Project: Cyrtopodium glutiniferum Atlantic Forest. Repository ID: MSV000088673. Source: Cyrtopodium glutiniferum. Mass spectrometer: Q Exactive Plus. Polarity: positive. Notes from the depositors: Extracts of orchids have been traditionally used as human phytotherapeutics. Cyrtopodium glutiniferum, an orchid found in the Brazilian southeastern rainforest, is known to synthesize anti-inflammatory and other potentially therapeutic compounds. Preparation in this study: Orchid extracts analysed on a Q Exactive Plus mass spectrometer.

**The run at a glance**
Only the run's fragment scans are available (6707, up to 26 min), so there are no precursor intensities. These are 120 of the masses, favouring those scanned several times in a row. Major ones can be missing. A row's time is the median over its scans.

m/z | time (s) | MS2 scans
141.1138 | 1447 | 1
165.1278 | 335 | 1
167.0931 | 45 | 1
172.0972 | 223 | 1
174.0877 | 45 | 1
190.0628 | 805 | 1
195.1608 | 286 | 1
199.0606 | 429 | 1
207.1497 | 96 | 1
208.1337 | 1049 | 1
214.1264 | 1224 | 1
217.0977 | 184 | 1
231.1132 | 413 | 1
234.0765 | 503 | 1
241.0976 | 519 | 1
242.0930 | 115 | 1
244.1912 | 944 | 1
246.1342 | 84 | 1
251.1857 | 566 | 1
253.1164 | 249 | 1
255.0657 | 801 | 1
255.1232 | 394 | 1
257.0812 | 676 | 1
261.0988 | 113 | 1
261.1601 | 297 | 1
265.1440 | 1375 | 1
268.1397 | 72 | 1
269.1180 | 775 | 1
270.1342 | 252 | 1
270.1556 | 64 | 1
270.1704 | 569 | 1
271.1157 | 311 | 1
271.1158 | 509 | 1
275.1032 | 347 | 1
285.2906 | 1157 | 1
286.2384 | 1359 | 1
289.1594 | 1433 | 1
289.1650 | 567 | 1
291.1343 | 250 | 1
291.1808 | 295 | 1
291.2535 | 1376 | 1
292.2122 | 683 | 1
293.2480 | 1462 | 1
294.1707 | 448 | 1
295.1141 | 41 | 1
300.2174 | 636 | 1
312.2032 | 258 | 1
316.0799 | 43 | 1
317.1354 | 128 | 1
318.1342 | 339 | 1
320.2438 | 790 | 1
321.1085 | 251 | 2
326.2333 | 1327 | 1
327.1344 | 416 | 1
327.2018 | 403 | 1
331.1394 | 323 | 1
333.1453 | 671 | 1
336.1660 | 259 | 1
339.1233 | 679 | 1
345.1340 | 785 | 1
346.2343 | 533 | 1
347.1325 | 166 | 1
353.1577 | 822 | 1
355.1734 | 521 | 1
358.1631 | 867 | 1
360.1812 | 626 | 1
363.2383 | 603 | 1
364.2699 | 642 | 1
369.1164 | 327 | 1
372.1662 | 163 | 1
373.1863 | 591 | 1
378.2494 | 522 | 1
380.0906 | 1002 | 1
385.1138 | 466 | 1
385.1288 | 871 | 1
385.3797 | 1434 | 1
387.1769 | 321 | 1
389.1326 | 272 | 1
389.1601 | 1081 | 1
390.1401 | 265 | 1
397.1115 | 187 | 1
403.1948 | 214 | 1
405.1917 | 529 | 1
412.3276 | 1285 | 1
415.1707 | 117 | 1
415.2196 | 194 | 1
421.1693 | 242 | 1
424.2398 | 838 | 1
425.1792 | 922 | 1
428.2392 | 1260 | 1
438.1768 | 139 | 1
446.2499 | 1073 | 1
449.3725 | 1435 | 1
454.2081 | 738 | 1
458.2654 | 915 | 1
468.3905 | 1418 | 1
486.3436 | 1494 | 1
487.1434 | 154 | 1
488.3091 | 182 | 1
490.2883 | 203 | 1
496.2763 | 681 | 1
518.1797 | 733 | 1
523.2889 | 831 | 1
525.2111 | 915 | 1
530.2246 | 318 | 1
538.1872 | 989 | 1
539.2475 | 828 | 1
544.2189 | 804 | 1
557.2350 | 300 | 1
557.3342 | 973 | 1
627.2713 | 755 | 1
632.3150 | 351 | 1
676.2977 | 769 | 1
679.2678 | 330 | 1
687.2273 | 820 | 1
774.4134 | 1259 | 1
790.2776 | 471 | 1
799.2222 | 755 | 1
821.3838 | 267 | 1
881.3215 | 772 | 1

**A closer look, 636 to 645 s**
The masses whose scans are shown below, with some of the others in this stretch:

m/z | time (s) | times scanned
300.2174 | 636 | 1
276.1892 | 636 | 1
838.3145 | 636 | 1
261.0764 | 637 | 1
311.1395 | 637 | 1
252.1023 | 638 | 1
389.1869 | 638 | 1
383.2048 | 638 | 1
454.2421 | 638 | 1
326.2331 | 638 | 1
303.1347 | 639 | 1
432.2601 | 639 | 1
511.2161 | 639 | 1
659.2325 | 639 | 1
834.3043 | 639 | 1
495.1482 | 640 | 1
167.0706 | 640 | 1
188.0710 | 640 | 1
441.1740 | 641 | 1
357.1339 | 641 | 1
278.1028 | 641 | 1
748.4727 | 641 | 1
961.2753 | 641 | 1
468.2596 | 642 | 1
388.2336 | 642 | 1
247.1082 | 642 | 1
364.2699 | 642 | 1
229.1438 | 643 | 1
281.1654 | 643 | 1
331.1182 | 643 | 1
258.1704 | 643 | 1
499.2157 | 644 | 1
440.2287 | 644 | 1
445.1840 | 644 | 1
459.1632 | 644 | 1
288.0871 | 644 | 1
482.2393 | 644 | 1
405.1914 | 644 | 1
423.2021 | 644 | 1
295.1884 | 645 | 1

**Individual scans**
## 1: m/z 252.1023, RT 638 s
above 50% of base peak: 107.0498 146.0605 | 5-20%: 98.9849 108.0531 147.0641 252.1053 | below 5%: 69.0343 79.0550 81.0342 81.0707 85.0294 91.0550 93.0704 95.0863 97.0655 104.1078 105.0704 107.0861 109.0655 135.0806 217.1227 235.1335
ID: Ion C16H14NO2+, likely [M+H]+ of C16H13NO2; structure open.
Assigned peaks:
- 107.0498 C7H7O+ (C9H7NO lost)
- 146.0605 C9H8NO+ (C7H6O lost)
- 252.1053 C16H14NO2+ precursor
Candidates for C16H13NO2 [M+H]+, with the chance of each:
- 1-[(4-hydroxyphenyl)methyl]indole-3-carbaldehyde, O=Cc1cn(Cc2ccc(O)cc2)c2ccccc12 0.10
- other 0.90

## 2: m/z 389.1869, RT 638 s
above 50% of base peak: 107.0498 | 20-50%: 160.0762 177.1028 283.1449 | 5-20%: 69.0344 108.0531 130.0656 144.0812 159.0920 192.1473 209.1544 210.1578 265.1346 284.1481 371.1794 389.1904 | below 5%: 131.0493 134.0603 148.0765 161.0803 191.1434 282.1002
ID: Best ion formula, uncertain: C24H25N2O3+.
Assigned peaks:
- 69.0344 C4H5O+
- 107.0498 C7H7O+
- 130.0656 C9H8N+
- 131.0493 C9H7O+
- 134.0603 C8H8NO+
- 144.0812 C10H10N+
- 148.0765 C9H10NO+
- 159.0920 C10H11N2+
- 160.0762 C10H10NO+
- 177.1028 C10H13N2O+
- 265.1346 C17H17N2O+ (C7H8O2 lost)
- 283.1449 C17H19N2O2+ (C7H6O lost)
- 389.1904 C24H25N2O3+ precursor

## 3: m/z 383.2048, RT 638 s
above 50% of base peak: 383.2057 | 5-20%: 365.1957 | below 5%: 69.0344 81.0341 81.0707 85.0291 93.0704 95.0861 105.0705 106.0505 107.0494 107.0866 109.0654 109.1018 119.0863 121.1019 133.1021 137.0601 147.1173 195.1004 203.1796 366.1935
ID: Precursor loses H2O to 365.1957. Low-mass fragments fit 147.1173 C11H15+, 133.1021 C10H13+, 121.1019 C9H13+, 119.0863 C9H11+, 109.1018 C8H13+, 109.0654 C7H9O+, 107.0866 C8H11+, 107.0494 C7H7O+, 106.0505 C3H8NO3+, 105.0705 C8H9+, 95.0861 C7H11+, 93.0704 C7H9+, 85.0291 C4H5O2+, 81.0707 C6H9+, 81.0341 C5H5O+. Candidate ion formulas, none certain: C18H32NaO7+ 0.29; C24H31O2S+ 0.24. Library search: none.

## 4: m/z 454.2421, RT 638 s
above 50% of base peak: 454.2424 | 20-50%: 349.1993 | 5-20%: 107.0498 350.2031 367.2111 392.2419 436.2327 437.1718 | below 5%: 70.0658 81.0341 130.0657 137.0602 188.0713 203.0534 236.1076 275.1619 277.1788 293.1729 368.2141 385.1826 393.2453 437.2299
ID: Ion C21H37NNaO8+, likely [M+Na]+ of C21H37NO8; structure open.
Assigned peaks:
- 70.0658 C4H8N+
- 81.0341 C5H5O+
- 107.0498 C7H7O+
- 130.0657 C9H8N+
- 137.0602 C8H9O2+
- 188.0713 C11H10NO2+
- 203.0534 C6H12NaO6+
- 236.1076 C16H14NO+
- 277.1788 C15H26NaO3+ (C6H11NO5 lost)
- 367.2111 C18H32NaO6+ (C3H5NO2 lost)
- 392.2419 C20H35NNaO5+ (CH2O3 lost)
- 436.2327 C21H35NNaO7+ (H2O lost)
- 454.2424 C21H37NNaO8+ precursor

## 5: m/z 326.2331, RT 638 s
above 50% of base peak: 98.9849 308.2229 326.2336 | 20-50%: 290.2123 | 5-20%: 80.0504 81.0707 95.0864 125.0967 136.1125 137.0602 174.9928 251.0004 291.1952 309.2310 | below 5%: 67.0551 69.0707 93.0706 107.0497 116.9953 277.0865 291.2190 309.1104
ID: Ion C18H32NO4+, likely [M+H]+ of C18H31NO4; structure open.

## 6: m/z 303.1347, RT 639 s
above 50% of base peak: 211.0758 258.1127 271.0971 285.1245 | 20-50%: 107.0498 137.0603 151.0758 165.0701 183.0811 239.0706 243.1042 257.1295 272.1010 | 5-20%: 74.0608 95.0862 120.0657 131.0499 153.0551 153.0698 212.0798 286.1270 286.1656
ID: Precursor loses H2O to 285.1245, CH2O2 to 257.1295. Low-mass fragments fit 153.0551 C8H9O3+, 107.0498 C7H7O+, 95.0862 C7H11+, 74.0608 C3H8NO+. No confident formula. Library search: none.

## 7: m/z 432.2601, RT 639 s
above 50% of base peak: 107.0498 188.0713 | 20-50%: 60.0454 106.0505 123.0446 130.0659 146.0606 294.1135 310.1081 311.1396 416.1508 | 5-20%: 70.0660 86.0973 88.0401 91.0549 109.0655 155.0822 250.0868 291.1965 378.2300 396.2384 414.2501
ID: Appears at about the same time as scan 4, and together they fit one molecule, C21H37NO8, as [M+Na]+ there and [M+H]+ here. So this ion is probably C21H38NO8+.
Assigned peaks:
- 60.0454 C2H6NO+
- 70.0660 C4H8N+
- 86.0973 C5H12N+
- 88.0401 C3H6NO2+
- 91.0549 C7H7+
- 106.0505 C3H8NO3+
- 107.0498 C7H7O+
- 109.0655 C7H9O+
- 123.0446 C7H7O2+
- 130.0659 C9H8N+
- 146.0606 C9H8NO+
- 188.0713 C11H10NO2+
- 291.1965 C18H27O3+
- 378.2300 C21H32NO5+ (3 H2O lost)
- 414.2501 C21H36NO7+ (H2O lost)

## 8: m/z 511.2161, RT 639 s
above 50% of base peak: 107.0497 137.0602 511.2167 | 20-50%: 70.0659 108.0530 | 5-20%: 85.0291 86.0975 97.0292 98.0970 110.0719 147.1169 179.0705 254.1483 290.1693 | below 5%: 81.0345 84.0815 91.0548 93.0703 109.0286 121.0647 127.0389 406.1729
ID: Low-mass fragments fit 110.0719 C5H8N3+, 107.0497 C7H7O+, 98.0970 C6H12N+, 97.0292 C5H5O2+, 85.0291 C4H5O2+, 70.0659 C4H8N+. Often a marker: 70.0659 (proline immonium); isomers are possible. No confident formula. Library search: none.

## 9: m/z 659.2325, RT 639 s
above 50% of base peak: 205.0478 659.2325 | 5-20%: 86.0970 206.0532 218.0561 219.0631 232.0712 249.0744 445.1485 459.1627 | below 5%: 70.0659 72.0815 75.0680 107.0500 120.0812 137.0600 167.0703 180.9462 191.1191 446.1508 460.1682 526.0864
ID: Ion C31H40NaO14+, likely [M+Na]+ of C31H40O14; structure open. Likely class: Dibenzylbutane lignans.
Assigned peaks:
- 107.0500 C7H7O+
- 137.0600 C8H9O2+
- 205.0478 C9H10NaO4+
- 219.0631 C10H12NaO4+
- 232.0712 C11H13NaO4+•
- 249.0744 C11H14NaO5+
- 445.1485 C21H26NaO9+
- 659.2325 C31H40NaO14+ precursor
Candidates for C31H40O14 [M+Na]+, with the chance of each:
- COc1cc(C(O)C(CO)Oc2ccc(C(O)C(CO)Oc3c(OC)cc(C(O)C(O)CO)cc3OC)cc2OC)ccc1O 0.09
- COc1cc(C(O)C(CO)Oc2c(OC)cc(C(O)C(CO)Oc3c(OC)cc(CO)cc3OC)cc2OC)cc(OC)c1O (in silico) 0.03
- other 0.88

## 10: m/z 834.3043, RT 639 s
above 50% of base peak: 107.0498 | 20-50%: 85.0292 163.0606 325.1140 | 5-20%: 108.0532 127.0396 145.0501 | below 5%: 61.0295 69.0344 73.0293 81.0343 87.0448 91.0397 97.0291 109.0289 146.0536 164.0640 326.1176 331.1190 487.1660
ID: Best ion formula, uncertain: C36H52NO21+.
Assigned peaks:
- 69.0344 C4H5O+
- 85.0292 C4H5O2+
- 91.0397 C3H7O3+
- 107.0498 C7H7O+
- 127.0396 C6H7O3+
- 145.0501 C6H9O4+
- 163.0606 C6H11O5+
- 325.1140 C12H21O10+

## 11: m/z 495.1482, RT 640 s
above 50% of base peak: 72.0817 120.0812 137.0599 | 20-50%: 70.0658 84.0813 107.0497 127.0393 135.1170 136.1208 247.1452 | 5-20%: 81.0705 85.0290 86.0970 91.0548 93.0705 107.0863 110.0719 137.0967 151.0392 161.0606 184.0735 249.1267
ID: Low-mass fragments fit 137.0967 C9H13O+, 127.0393 C6H7O3+, 120.0812 C8H10N+, 110.0719 C5H8N3+, 107.0863 C8H11+, 107.0497 C7H7O+, 93.0705 C7H9+, 91.0548 C7H7+, 86.0970 C5H12N+, 85.0290 C4H5O2+, 84.0813 C5H10N+, 81.0705 C6H9+, 70.0658 C4H8N+. Often a marker: 120.0812 (phenylalanine immonium), 110.0719 (histidine immonium), 84.0813 (lysine or pipecolate immonium); isomers are possible. No confident formula. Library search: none.

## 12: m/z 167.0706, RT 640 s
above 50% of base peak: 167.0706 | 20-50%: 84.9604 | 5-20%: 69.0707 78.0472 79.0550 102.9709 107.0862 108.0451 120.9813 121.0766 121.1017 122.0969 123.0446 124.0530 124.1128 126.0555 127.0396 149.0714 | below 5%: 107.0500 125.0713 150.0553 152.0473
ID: Composition C9H11O3+; not identified further.

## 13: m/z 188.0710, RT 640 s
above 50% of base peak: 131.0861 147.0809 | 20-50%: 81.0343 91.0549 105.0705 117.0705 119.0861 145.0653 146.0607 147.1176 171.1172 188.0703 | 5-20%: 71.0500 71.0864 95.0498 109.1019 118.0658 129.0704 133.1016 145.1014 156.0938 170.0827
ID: Composition C11H10NO2+; not identified further. This scan alone may not settle the call. Much of the strong signal is not assigned to this ion.

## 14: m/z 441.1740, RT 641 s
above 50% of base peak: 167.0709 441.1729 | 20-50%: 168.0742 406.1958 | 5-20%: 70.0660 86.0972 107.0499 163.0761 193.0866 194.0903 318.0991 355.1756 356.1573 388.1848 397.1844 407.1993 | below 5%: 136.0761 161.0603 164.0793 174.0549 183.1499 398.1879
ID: Precursor loses CO2 to 397.1844. Low-mass fragments fit 136.0761 C8H10NO+, 107.0499 C7H7O+, 86.0972 C5H12N+. No confident formula. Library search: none.

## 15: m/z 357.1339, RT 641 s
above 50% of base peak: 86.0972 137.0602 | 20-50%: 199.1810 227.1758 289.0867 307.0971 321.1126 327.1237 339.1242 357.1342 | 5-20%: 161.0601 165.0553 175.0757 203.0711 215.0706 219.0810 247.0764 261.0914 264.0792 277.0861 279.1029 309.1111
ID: Precursor loses H2O to 339.1242, CH2O to 327.1237. Low-mass fragments fit 86.0972 C5H12N+. Often a marker: 86.0972 (leucine or isoleucine immonium); isomers are possible. No confident formula. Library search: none.

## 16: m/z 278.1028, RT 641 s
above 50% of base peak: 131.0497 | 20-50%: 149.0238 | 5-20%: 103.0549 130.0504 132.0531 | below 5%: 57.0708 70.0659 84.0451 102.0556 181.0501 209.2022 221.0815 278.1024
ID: Composition C14H16NO5+; not identified further.
Assigned peaks:
- 84.0451 C4H6NO+ (C10H10O4 lost)
- 103.0549 C8H7+ (C6H9NO5 lost)
- 130.0504 C5H8NO3+ (C9H8O2 lost)
- 131.0497 C9H7O+ (C5H9NO4 lost)
- 149.0238 C8H5O3+ (C6H11NO2 lost)
- 278.1024 C14H16NO5+ precursor

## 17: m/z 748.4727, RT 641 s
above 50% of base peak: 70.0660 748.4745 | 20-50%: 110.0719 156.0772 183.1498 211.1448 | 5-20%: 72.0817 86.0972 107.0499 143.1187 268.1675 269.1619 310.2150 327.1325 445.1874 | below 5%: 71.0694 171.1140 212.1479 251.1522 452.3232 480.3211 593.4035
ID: Low-mass fragments fit 156.0772 C6H10N3O2+, 143.1187 C7H15N2O+, 110.0719 C5H8N3+, 107.0499 C7H7O+, 86.0972 C5H12N+, 70.0660 C4H8N+. Often a marker: 110.0719 (histidine immonium), 86.0972 (leucine or isoleucine immonium), 70.0660 (proline immonium); isomers are possible. No confident formula. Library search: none.

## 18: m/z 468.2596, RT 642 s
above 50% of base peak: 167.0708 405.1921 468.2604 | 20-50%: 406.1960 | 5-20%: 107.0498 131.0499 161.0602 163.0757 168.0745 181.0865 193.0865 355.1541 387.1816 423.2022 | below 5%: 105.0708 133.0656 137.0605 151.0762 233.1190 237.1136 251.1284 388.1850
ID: Ion C24H38NO8+, likely [M+NH4]+ of C24H34O8; structure open.
Assigned peaks:
- 107.0498 C7H7O+
- 131.0499 C9H7O+
- 137.0605 C8H9O2+
- 161.0602 C10H9O2+
- 163.0757 C10H11O2+
- 167.0708 C9H11O3+
- 181.0865 C10H13O3+
- 193.0865 C11H13O3+
- 387.1816 C22H27O6+
- 405.1921 C22H29O7+
- 468.2604 C24H38NO8+ precursor
Candidates for C24H34O8 [M+NH4]+, with the chance of each:
- COCC(Cc1cc(OC)c(O)c(OC)c1)C(COC)Cc1cc(OC)c(O)c(OC)c1 (in silico) 0.15
- other 0.85

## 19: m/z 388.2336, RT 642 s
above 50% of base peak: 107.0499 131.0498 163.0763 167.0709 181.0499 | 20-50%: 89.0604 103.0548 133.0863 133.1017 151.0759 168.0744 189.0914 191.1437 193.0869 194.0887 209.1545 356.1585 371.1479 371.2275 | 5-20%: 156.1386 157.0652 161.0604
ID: Best ion formula, uncertain: C19H34NO7+.
Assigned peaks:
- 89.0604 C4H9O2+
- 103.0548 C8H7+
- 107.0499 C7H7O+
- 131.0498 C9H7O+
- 133.0863 C6H13O3+
- 133.1017 C10H13+
- 151.0759 C9H11O2+
- 156.1386 C9H18NO+
- 157.0652 C11H9O+
- 161.0604 C10H9O2+
- 163.0763 C10H11O2+
- 167.0709 C9H11O3+
- 181.0499 C9H9O4+
- 189.0914 C12H13O2+
- 191.1437 C13H19O+ (C6H15NO6 lost)
- 193.0869 C11H13O3+
- 209.1545 C13H21O2+ (C6H13NO5 lost)

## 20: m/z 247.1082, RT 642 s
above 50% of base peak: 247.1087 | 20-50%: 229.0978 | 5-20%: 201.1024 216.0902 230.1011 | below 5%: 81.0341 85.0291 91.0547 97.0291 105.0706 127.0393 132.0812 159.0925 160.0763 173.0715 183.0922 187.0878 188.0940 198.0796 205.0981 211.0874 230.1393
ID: Ion C13H15N2O3+, likely [M+H]+ of C13H14N2O3; structure open.
Assigned peaks:
- 81.0341 C5H5O+ (C8H10N2O2 lost)
- 85.0291 C4H5O2+ (C9H10N2O lost)
- 97.0291 C5H5O2+ (C8H10N2O lost)
- 105.0706 C8H9+ (C5H6N2O3 lost)
- 127.0393 C6H7O3+ (C7H8N2 lost)
- 159.0925 C10H11N2+ (C3H4O3 lost)
- 187.0878 C11H11N2O+ (C2H4O2 lost)
- 198.0796 C12H10N2O+•
- 201.1024 C12H13N2O+ (CH2O2 lost)
- 205.0981 C11H13N2O2+ (C2H2O lost)
- 216.0902 C12H12N2O2+•
- 229.0978 C13H13N2O2+ (H2O lost)
- 247.1087 C13H15N2O3+ precursor

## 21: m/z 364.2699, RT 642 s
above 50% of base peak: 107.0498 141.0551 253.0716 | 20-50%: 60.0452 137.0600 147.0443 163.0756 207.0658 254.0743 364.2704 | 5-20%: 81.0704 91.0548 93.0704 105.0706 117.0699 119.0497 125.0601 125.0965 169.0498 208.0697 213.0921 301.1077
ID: Best ion formula, uncertain: C18H38NO6+. This ion alone may not settle the call.
Assigned peaks:
- 81.0704 C6H9+
- 91.0548 C7H7+
- 93.0704 C7H9+
- 105.0706 C8H9+
- 107.0498 C7H7O+
- 117.0699 C9H9+
- 119.0497 C8H7O+
- 125.0601 C7H9O2+
- 125.0965 C8H13O+
- 137.0600 C8H9O2+
- 141.0551 C7H9O3+
- 147.0443 C9H7O2+
- 163.0756 C10H11O2+
- 169.0498 C8H9O4+
- 364.2704 C18H38NO6+ precursor

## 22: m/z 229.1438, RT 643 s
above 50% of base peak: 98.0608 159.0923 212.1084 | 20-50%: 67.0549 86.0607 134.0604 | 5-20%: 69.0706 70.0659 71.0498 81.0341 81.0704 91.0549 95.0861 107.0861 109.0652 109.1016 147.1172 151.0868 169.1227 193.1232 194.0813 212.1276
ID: Precursor loses 2 H2O to 193.1232. Low-mass fragments fit 159.0923 C10H11N2+, 109.1016 C8H13+, 109.0652 C7H9O+, 107.0861 C8H11+, 95.0861 C7H11+, 81.0704 C6H9+, 81.0341 C5H5O+, 71.0498 C4H7O+, 70.0659 C4H8N+, 69.0706 C5H9+, 67.0549 C5H7+. Often a marker: 159.0923 (tryptophan immonium); isomers are possible. No confident formula. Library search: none.

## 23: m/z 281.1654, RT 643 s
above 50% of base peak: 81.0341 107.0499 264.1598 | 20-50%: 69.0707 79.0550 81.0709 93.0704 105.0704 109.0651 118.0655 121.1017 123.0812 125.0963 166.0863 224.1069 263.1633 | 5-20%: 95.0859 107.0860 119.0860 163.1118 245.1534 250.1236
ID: Precursor loses CH5N to 250.1236. Low-mass fragments fit 123.0812 C8H11O+, 121.1017 C9H13+, 119.0860 C9H11+, 118.0655 C8H8N+, 109.0651 C7H9O+, 107.0860 C8H11+, 107.0499 C7H7O+, 105.0704 C8H9+, 95.0859 C7H11+, 93.0704 C7H9+, 81.0341 C5H5O+, 79.0550 C6H7+, 69.0707 C5H9+. No confident formula. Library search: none.

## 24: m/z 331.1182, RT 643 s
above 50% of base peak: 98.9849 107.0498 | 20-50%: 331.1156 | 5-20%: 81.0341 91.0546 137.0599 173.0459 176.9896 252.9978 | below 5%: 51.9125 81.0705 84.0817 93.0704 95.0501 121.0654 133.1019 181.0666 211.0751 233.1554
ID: Best ion formula, uncertain: C18H19O6+.

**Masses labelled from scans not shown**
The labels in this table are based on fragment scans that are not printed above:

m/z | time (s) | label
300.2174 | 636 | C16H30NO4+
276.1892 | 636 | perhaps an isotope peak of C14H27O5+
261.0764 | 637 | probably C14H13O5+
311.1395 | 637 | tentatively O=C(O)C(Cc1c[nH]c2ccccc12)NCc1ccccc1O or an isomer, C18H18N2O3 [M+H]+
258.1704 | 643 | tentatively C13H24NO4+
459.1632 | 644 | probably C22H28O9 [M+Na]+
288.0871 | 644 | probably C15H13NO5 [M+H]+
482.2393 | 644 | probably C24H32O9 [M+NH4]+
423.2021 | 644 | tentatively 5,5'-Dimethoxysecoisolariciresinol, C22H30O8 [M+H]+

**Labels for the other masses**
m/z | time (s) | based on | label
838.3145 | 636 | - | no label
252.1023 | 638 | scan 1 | probably C16H13NO2 [M+H]+
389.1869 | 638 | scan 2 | tentatively C24H25N2O3+
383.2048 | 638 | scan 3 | no label
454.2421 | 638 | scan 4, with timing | probably [M+Na]+ of the molecule that gives 432.2601 (C21H37NO8)
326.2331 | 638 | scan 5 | probably C18H31NO4 [M+H]+
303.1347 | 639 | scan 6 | no label
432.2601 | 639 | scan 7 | probably C21H37NO8 [M+H]+
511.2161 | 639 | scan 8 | no label
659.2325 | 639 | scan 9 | probably C31H40O14 [M+Na]+
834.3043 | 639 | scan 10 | tentatively C36H52NO21+
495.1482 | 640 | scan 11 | no label
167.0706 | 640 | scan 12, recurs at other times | probably C9H11O3+ (perhaps background, or a peak's tail)
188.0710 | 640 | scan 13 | probably C11H10NO2+ (the spectrum may be mixed)
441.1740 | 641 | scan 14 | no label
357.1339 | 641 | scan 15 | no label
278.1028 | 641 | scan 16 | C14H16NO5+
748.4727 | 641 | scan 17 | no label
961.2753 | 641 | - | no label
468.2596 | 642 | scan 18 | probably C24H34O8 [M+NH4]+
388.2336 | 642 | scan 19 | tentatively C19H34NO7+
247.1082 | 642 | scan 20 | probably C13H14N2O3 [M+H]+
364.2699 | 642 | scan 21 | tentatively C18H38NO6+
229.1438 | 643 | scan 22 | no label
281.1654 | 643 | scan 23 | no label
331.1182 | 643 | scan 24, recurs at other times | tentatively C18H19O6+ (perhaps background, or a peak's tail)
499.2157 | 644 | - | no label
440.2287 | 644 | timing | probably [M+NH4]+ of the molecule that gives 423.2021 (tentatively 5,5'-Dimethoxysecoisolariciresinol)
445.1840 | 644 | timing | probably [M+Na]+ of the molecule that gives 423.2021 (tentatively 5,5'-Dimethoxysecoisolariciresinol)
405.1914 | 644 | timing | probably [M+H-H2O]+ of the molecule that gives 423.2021 (tentatively 5,5'-Dimethoxysecoisolariciresinol)
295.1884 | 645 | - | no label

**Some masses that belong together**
- At 639 s, 2 masses probably come from one molecule, C21H37NO8: 432.2601 [M+H]+ and 454.2421 [M+Na]+.
- At 644 s, 4 masses probably come from one molecule, tentatively 5,5'-Dimethoxysecoisolariciresinol (C22H30O8): 423.2021 [M+H]+, 445.1840 [M+Na]+, 440.2287 [M+NH4]+ and 405.1914 [M+H-H2O]+.